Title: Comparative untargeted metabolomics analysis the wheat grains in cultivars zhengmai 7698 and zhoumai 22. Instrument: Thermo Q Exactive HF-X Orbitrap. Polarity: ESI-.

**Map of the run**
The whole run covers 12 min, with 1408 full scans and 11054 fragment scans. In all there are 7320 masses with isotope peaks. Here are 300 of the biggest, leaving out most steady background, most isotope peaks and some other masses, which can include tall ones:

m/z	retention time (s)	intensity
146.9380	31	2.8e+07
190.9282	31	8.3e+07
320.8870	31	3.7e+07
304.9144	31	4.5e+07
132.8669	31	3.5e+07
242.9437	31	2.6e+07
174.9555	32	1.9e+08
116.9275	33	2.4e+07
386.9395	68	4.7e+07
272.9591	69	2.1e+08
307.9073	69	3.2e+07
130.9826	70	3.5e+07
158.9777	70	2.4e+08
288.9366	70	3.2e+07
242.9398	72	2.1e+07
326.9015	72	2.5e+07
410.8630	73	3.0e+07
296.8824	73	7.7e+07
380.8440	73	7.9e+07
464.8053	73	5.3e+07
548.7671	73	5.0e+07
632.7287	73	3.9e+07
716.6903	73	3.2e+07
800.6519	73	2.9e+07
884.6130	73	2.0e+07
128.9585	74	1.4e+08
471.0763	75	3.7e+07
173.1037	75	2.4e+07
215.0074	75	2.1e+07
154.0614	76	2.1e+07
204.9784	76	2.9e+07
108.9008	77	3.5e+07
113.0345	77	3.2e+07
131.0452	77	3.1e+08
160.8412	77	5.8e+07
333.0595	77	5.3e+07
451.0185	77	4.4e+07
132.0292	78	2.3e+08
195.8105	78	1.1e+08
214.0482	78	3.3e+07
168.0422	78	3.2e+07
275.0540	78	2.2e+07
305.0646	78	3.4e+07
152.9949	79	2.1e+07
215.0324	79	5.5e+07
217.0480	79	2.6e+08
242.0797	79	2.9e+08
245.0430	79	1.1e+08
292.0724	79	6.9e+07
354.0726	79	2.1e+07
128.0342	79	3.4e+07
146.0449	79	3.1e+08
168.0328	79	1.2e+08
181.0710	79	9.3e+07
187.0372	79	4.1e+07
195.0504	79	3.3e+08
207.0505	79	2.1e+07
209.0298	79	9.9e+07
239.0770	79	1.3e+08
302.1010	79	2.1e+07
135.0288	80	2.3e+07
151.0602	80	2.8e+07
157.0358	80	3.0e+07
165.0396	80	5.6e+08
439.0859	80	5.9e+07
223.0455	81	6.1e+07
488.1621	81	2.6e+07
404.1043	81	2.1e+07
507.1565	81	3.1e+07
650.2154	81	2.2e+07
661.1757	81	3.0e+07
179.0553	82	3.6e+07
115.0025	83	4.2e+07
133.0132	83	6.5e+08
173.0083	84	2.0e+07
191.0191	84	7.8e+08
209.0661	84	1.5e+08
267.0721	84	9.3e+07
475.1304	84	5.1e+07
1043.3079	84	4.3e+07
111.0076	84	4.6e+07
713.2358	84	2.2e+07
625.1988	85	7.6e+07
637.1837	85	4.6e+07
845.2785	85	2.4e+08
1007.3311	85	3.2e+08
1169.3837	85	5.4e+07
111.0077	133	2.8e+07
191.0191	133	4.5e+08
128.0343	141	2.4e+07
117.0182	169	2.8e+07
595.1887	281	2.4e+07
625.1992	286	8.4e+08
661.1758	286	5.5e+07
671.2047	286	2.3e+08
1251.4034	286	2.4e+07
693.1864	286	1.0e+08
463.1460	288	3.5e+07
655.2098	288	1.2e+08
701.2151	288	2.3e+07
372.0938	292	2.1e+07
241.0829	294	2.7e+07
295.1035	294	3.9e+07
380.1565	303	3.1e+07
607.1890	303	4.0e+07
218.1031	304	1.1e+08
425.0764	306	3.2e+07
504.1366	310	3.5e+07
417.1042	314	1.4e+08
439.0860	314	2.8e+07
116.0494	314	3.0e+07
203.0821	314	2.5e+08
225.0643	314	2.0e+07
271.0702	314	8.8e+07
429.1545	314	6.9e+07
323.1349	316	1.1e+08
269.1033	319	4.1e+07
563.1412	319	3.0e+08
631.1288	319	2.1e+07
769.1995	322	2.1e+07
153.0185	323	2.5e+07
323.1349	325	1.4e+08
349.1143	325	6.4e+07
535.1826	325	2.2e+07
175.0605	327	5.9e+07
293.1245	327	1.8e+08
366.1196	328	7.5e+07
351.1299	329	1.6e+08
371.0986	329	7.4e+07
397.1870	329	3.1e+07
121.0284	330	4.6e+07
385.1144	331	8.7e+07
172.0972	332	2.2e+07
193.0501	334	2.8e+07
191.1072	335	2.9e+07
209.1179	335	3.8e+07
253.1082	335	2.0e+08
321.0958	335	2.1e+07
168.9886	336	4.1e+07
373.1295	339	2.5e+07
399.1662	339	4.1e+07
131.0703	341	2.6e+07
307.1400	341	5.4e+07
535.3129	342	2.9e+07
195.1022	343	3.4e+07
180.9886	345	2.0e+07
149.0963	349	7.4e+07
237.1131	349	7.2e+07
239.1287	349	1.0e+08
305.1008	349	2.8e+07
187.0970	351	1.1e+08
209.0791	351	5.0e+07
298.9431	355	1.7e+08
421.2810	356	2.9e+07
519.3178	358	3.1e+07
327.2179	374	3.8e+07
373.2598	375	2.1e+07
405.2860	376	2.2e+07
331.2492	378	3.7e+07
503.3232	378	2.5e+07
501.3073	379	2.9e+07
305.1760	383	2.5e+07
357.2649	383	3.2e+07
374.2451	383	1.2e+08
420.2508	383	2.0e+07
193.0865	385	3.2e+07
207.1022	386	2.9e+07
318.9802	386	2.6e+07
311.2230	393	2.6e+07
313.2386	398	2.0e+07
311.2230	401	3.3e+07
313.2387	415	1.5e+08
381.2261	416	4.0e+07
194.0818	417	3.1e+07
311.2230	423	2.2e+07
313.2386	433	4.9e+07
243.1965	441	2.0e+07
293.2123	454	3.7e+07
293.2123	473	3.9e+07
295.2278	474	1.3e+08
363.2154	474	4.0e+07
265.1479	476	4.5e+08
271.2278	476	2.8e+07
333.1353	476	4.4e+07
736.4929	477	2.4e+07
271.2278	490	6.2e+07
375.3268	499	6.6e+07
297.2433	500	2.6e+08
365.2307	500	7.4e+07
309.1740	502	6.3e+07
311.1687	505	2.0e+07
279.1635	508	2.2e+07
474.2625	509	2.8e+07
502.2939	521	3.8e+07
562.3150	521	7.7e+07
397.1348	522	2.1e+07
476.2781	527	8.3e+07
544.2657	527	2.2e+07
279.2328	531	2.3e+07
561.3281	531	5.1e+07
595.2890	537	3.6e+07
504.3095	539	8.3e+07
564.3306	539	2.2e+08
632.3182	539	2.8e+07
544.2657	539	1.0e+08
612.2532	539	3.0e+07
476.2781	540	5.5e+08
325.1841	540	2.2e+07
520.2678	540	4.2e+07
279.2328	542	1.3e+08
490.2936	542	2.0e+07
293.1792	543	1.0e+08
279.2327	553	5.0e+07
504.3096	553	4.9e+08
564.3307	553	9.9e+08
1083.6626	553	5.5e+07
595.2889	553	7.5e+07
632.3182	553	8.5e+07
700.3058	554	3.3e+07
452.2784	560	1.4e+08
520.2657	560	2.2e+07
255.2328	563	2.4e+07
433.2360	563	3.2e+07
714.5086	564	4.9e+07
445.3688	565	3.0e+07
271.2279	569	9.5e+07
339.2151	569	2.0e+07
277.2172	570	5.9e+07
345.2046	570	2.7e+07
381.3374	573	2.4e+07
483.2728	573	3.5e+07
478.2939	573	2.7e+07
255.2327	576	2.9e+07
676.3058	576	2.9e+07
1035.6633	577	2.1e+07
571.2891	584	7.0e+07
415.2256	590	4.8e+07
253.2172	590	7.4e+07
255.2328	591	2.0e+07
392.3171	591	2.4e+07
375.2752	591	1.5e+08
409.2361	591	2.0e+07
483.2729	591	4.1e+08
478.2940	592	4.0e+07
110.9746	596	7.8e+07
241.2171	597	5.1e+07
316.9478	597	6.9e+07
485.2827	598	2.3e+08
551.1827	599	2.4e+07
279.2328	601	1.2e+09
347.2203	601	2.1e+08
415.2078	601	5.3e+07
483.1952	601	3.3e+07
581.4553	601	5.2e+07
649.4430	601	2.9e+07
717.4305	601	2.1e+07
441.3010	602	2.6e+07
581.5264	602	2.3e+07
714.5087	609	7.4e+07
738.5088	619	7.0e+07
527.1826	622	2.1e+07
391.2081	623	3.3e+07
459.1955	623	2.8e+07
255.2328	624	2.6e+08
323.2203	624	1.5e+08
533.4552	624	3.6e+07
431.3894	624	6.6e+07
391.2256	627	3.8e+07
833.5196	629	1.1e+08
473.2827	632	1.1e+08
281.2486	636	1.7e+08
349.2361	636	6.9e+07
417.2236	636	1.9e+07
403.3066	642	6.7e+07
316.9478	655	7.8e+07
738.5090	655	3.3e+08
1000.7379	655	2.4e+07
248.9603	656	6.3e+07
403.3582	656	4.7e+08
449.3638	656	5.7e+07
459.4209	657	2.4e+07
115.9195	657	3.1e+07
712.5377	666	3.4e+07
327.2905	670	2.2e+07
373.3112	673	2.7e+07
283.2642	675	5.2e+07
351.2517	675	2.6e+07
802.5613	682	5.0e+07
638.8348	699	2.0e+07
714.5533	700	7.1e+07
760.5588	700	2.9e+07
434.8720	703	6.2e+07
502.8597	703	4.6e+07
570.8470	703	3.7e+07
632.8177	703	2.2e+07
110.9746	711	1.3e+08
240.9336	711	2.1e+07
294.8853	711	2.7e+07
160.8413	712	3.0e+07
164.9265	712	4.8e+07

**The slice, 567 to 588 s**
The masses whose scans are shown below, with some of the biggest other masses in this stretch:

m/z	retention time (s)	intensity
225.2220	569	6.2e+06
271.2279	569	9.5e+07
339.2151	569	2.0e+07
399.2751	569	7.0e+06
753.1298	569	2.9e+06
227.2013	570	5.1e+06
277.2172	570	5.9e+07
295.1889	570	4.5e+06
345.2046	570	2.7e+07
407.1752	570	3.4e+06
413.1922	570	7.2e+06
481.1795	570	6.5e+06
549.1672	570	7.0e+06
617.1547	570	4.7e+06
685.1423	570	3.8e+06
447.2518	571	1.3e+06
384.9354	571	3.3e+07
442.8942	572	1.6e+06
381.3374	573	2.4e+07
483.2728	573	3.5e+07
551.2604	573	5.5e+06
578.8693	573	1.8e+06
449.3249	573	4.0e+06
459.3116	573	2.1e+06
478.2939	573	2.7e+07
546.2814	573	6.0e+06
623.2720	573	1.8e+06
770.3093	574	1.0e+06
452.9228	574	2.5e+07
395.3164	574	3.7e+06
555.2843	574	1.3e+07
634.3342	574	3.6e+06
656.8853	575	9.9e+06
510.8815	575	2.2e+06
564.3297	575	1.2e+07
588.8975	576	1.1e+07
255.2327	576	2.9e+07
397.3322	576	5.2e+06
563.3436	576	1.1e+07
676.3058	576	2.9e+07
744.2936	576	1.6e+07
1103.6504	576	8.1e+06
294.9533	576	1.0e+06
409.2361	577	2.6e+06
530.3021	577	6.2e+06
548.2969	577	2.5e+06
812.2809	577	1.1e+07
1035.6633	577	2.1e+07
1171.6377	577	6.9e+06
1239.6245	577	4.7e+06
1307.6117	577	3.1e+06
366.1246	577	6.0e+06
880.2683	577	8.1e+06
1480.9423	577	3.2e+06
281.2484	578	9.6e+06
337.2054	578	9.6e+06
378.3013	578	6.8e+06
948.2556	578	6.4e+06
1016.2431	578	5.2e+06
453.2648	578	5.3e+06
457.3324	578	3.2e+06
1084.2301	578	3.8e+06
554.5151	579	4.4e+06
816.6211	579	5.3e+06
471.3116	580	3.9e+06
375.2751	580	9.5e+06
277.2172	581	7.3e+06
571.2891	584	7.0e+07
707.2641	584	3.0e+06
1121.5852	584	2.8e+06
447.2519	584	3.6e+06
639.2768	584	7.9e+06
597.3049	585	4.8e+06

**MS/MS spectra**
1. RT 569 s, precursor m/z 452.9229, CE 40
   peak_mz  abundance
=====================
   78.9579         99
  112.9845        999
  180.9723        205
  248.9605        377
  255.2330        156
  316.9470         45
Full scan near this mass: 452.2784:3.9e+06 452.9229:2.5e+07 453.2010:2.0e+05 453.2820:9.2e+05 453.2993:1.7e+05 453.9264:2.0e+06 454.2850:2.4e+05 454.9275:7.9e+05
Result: Reads as inorganic or metal-containing ion. Estimated probability 0.80.

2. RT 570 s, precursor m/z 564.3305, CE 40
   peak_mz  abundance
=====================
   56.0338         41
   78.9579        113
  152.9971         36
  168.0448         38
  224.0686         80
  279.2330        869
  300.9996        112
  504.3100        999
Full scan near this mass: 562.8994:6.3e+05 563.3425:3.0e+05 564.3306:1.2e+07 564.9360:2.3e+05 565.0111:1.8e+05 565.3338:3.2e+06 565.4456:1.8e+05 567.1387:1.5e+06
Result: Best ion formula, uncertain: C27H51NO9P-. A better scan would help confirm this.

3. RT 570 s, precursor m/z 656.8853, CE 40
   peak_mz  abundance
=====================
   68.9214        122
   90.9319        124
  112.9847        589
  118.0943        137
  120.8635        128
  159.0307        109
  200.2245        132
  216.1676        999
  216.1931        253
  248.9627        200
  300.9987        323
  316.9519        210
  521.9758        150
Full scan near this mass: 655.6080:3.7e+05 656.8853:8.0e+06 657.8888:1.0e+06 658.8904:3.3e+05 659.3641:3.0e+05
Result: Reads as inorganic or metal-containing ion. A better scan would help confirm this. Estimated probability 0.78.

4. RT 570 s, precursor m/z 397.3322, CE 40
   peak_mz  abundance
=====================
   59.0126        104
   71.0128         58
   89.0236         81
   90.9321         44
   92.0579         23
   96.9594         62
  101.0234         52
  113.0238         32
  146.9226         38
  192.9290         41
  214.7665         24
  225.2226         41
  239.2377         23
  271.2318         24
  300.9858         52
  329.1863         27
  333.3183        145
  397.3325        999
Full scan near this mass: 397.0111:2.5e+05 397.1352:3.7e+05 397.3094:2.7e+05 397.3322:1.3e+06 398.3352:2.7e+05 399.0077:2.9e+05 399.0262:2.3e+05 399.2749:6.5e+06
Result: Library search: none. Formula: undetermined.

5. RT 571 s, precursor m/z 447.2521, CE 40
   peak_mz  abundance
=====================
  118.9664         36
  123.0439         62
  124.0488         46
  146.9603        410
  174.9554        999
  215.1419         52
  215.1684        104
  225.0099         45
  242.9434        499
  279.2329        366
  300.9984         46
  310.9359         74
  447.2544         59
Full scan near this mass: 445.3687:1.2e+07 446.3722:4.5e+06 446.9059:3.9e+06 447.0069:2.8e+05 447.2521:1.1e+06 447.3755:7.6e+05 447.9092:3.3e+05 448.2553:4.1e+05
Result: Likely formula C22H41O7P ([M-H]-, ion C22H40O7P-). Some main peaks are unassigned, so the spectrum may be mixed. The spectrum may be mixed.

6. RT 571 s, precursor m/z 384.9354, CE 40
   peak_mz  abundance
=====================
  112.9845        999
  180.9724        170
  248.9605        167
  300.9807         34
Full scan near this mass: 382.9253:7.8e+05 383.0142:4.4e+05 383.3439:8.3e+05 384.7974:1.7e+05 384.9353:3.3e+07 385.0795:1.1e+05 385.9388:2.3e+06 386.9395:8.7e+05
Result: Reads as salt cluster ion (C6O6F9Na2-). Estimated probability 0.96.

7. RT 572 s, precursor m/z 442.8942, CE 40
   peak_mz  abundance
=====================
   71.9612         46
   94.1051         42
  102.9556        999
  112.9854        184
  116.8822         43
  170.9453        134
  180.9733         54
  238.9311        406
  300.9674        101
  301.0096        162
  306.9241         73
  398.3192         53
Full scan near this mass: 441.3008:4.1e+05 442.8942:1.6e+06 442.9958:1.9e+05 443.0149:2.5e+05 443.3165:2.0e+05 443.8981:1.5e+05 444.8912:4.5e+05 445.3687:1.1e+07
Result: Reads as inorganic or metal-containing ion. Estimated probability 0.80.

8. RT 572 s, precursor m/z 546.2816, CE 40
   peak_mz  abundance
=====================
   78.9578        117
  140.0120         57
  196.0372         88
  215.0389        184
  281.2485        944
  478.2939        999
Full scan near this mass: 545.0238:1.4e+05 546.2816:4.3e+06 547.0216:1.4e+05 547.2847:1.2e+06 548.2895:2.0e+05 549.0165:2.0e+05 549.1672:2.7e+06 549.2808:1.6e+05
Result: Best ion formula, uncertain: C24H46NNaO9P-. Another ion of the same compound would help confirm this.

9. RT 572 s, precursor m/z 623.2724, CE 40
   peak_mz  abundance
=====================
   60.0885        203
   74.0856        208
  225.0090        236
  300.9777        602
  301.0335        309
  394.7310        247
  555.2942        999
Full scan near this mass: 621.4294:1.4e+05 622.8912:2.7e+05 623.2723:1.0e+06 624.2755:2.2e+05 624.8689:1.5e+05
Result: Best ion formula, uncertain: C26H48NaO13S-. Another ion of the same compound would help confirm this. Some main peaks are unassigned, so the spectrum may be mixed.

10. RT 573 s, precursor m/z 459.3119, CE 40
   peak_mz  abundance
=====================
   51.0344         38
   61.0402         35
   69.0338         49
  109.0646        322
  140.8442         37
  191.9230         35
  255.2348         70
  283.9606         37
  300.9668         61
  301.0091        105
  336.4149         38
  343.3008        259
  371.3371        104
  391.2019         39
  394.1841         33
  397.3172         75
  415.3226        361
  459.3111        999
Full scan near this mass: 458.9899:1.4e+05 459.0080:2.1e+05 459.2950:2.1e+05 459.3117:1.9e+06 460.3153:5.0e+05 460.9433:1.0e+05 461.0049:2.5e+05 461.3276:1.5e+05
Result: Likely formula C28H44O5 ([M-H]-, ion C28H43O5-).

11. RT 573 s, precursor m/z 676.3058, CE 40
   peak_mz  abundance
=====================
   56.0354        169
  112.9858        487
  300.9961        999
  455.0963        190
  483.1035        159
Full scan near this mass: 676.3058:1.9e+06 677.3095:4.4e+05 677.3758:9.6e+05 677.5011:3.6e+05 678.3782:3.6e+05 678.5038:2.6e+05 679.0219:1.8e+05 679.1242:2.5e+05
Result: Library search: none. Formula candidates: C43H44F2NO2S-, score 0.13; C40H45F3NO3S-, score 0.12.

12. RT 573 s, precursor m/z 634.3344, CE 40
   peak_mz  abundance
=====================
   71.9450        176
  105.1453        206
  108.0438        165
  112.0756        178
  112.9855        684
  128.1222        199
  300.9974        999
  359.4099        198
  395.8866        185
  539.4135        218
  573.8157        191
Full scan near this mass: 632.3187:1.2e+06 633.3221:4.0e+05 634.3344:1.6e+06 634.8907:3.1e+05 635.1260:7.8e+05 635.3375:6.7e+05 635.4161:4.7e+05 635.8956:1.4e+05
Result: Best ion formula, uncertain: C28H54NNaO11P-. Another ion of the same compound would help confirm this.

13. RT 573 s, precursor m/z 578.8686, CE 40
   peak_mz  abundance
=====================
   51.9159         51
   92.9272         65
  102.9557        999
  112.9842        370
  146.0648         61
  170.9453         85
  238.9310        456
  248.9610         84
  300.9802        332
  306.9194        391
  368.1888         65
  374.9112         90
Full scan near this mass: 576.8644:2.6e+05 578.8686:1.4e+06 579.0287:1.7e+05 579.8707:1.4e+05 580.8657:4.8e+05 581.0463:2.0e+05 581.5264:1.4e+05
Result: Reads as inorganic or metal-containing ion. Estimated probability 0.80.

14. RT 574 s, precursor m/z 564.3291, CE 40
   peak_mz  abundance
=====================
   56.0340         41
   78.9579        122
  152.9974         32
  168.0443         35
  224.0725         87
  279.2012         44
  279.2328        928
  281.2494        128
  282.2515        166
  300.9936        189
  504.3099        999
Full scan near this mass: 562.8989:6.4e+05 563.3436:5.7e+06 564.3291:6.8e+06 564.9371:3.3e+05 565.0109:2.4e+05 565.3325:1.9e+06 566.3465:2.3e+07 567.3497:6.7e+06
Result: The ion is C27H51NO9P-. A better scan would help confirm this.

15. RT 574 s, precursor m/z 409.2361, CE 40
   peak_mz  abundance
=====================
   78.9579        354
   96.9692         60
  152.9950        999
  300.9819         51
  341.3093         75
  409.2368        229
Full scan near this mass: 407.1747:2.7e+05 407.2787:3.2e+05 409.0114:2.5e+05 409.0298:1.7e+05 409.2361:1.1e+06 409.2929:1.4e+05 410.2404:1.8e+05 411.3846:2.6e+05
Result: Probably LPA 16:0, C19H39O7P, as [M-H]-. Estimated probability 0.84.
Assigned peaks:
409.2368 C19H38O7P- (precursor)
152.9950 C3H6O5P-
96.9692 H2O4P-
78.9579 O3P-

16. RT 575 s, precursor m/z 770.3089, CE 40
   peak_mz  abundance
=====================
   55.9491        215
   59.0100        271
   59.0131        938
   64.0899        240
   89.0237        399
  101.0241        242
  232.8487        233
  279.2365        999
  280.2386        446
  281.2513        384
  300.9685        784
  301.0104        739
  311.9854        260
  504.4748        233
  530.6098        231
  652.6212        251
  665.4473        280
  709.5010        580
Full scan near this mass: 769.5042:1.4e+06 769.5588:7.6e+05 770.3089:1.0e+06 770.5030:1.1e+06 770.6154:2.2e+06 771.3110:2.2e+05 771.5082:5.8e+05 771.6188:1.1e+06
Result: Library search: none. Formula: undetermined. The spectrum may be mixed.

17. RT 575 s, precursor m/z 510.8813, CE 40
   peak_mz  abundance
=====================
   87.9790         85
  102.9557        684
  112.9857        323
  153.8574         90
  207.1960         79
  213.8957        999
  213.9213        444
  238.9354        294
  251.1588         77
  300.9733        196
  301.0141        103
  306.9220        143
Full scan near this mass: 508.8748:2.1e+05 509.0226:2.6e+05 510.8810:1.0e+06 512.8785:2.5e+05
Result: Reads as inorganic or metal-containing ion. Estimated probability 0.65.

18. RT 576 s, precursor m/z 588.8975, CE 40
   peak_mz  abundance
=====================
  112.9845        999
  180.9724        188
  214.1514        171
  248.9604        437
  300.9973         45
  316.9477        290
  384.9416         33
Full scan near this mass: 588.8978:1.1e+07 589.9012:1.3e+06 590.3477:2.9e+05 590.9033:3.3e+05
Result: Reads as inorganic or metal-containing ion. Estimated probability 0.80.

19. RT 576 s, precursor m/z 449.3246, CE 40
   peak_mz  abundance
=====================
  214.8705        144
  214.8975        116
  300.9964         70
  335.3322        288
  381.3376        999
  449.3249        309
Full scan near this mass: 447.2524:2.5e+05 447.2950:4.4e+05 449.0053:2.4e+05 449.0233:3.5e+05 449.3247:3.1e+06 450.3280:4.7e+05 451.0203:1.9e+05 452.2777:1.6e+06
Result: Best ion formula, uncertain: C25H46NaO5-. Another ion of the same compound would help confirm this.

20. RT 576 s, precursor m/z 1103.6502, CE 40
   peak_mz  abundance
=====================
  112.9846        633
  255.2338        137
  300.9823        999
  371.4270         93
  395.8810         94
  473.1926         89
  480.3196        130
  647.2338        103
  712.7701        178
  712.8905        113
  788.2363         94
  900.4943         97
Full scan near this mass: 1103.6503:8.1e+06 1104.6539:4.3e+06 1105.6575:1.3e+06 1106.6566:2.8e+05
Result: Best ion formula, uncertain: C60H95O18-. A better scan would help confirm this.

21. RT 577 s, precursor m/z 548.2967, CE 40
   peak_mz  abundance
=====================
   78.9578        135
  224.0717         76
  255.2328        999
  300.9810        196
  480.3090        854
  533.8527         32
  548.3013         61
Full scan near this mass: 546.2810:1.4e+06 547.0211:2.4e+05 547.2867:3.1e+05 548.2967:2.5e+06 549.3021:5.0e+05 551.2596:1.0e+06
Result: Best ion formula, uncertain: C24H48NNaO9P-. Another ion of the same compound would help confirm this.

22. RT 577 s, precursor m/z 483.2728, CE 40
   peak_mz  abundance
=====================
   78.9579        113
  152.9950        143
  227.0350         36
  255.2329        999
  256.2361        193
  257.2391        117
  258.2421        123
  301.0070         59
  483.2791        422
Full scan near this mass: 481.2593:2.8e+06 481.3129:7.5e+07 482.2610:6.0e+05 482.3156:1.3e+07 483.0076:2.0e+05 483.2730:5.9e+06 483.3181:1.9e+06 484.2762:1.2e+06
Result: Best ion formula, uncertain: C22H44O9P-. A better scan would help confirm this.

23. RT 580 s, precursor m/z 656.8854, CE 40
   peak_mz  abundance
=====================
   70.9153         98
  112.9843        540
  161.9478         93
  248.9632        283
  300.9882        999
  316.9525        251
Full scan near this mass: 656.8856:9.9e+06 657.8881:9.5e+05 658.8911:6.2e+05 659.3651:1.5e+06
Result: Reads as inorganic or metal-containing ion. Estimated probability 0.80.

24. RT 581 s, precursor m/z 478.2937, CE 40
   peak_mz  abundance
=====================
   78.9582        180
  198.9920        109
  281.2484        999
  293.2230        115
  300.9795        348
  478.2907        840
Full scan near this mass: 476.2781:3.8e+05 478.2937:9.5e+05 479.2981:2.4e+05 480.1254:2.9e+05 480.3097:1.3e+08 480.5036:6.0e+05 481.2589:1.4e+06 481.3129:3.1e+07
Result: The ion is C23H45NO7P-.

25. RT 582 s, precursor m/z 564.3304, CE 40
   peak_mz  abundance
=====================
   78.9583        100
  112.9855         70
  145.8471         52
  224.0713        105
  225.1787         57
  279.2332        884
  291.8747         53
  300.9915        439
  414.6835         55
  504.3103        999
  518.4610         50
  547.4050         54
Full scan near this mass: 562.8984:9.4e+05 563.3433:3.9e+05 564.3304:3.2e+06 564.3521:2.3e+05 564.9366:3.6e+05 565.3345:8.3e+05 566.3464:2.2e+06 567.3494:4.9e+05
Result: The ion is C27H51NO9P-. A better scan would help confirm this.

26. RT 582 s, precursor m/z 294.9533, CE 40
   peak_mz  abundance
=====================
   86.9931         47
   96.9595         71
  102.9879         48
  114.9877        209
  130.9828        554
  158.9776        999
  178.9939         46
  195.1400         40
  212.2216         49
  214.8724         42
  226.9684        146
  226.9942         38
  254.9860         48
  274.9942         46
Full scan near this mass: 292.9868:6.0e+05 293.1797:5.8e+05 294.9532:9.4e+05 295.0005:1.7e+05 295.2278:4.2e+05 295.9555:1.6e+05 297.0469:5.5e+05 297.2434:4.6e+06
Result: Reads as inorganic or metal-containing ion. Estimated probability 0.80.

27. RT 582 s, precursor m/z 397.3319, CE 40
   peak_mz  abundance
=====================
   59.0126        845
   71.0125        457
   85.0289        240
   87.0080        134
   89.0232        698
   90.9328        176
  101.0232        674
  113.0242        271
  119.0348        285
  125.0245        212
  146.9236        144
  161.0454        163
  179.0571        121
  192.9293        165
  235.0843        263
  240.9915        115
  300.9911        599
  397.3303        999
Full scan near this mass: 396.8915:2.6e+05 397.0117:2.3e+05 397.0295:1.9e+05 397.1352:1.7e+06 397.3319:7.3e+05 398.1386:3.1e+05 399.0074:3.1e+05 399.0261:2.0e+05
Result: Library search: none. Formula: undetermined. The spectrum may be mixed.

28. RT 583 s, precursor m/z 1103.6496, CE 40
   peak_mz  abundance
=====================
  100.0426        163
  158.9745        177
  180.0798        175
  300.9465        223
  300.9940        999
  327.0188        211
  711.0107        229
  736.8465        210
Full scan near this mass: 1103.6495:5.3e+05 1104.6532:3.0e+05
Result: Best ion formula, uncertain: C60H95O18-. A better scan would help confirm this. Some main peaks are unassigned, so the spectrum may be mixed.

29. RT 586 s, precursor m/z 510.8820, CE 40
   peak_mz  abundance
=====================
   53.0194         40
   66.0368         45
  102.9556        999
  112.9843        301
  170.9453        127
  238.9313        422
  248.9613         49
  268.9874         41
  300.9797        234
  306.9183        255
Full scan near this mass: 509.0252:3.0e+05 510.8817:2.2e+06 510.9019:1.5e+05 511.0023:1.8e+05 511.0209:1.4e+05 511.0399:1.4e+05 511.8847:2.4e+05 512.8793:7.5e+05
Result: Reads as inorganic or metal-containing ion. Estimated probability 0.80.

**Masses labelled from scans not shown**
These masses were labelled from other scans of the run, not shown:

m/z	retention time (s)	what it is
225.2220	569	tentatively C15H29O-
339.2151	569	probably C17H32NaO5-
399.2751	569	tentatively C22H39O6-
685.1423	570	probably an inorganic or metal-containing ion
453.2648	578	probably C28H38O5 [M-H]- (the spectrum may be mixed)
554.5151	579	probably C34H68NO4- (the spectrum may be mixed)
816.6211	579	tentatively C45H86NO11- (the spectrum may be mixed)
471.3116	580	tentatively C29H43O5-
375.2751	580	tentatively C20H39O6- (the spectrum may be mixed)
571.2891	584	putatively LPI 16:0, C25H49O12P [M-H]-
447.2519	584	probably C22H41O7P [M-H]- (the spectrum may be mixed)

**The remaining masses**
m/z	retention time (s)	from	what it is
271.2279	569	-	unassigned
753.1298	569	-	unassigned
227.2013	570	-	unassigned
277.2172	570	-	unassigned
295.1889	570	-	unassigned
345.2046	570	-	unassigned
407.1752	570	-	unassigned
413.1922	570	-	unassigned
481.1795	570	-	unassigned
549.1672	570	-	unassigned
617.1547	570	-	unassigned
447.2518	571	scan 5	probably C22H41O7P [M-H]- (the spectrum may be mixed)
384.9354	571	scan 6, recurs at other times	probably a salt cluster ion (perhaps background, or a peak's tail)
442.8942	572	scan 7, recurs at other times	probably an inorganic or metal-containing ion (perhaps background, or a peak's tail)
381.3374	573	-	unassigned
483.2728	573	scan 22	tentatively C22H44O9P-
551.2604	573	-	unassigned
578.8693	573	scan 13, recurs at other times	probably an inorganic or metal-containing ion (perhaps background, or a peak's tail)
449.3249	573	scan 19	tentatively C25H46NaO5-
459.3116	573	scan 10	probably C28H44O5 [M-H]-
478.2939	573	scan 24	probably C23H45NO7P-
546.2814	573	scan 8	tentatively C24H46NNaO9P-
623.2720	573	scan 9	tentatively C26H48NaO13S- (the spectrum may be mixed)
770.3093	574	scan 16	unassigned
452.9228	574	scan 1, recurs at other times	probably an inorganic or metal-containing ion (perhaps background, or a peak's tail)
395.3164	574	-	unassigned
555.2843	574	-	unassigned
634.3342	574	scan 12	tentatively C28H54NNaO11P-
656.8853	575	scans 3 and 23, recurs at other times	probably an inorganic or metal-containing ion (perhaps background, or a peak's tail)
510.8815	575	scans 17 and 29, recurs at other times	probably an inorganic or metal-containing ion (perhaps background, or a peak's tail)
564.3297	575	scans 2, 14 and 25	tentatively C27H51NO9P-
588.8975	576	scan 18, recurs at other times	probably an inorganic or metal-containing ion (perhaps background, or a peak's tail)
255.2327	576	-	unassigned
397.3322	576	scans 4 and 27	unassigned
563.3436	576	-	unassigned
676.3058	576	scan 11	unassigned
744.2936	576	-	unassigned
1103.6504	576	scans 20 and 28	tentatively C60H95O18-
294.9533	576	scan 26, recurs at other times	probably an inorganic or metal-containing ion (perhaps background, or a peak's tail)
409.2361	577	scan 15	likely LPA 16:0, C19H39O7P [M-H]-
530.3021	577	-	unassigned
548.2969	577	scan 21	tentatively C24H48NNaO9P-
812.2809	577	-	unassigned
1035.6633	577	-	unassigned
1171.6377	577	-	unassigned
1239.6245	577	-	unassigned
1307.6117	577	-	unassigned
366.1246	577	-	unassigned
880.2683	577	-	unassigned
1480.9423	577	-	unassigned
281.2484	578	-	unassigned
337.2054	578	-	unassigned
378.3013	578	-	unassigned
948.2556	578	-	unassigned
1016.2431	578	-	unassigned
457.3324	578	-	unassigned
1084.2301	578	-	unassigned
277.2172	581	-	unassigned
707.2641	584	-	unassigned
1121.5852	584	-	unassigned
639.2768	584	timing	probably [M-H+HCOONa]- of the molecule that gives 571.2891 (putatively LPI 16:0)
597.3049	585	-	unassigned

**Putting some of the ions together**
- At 584 s, 2 masses probably come from one molecule, putatively LPI 16:0 (C25H49O12P): 571.2891 [M-H]- and 639.2768 [M-H+HCOONa]-.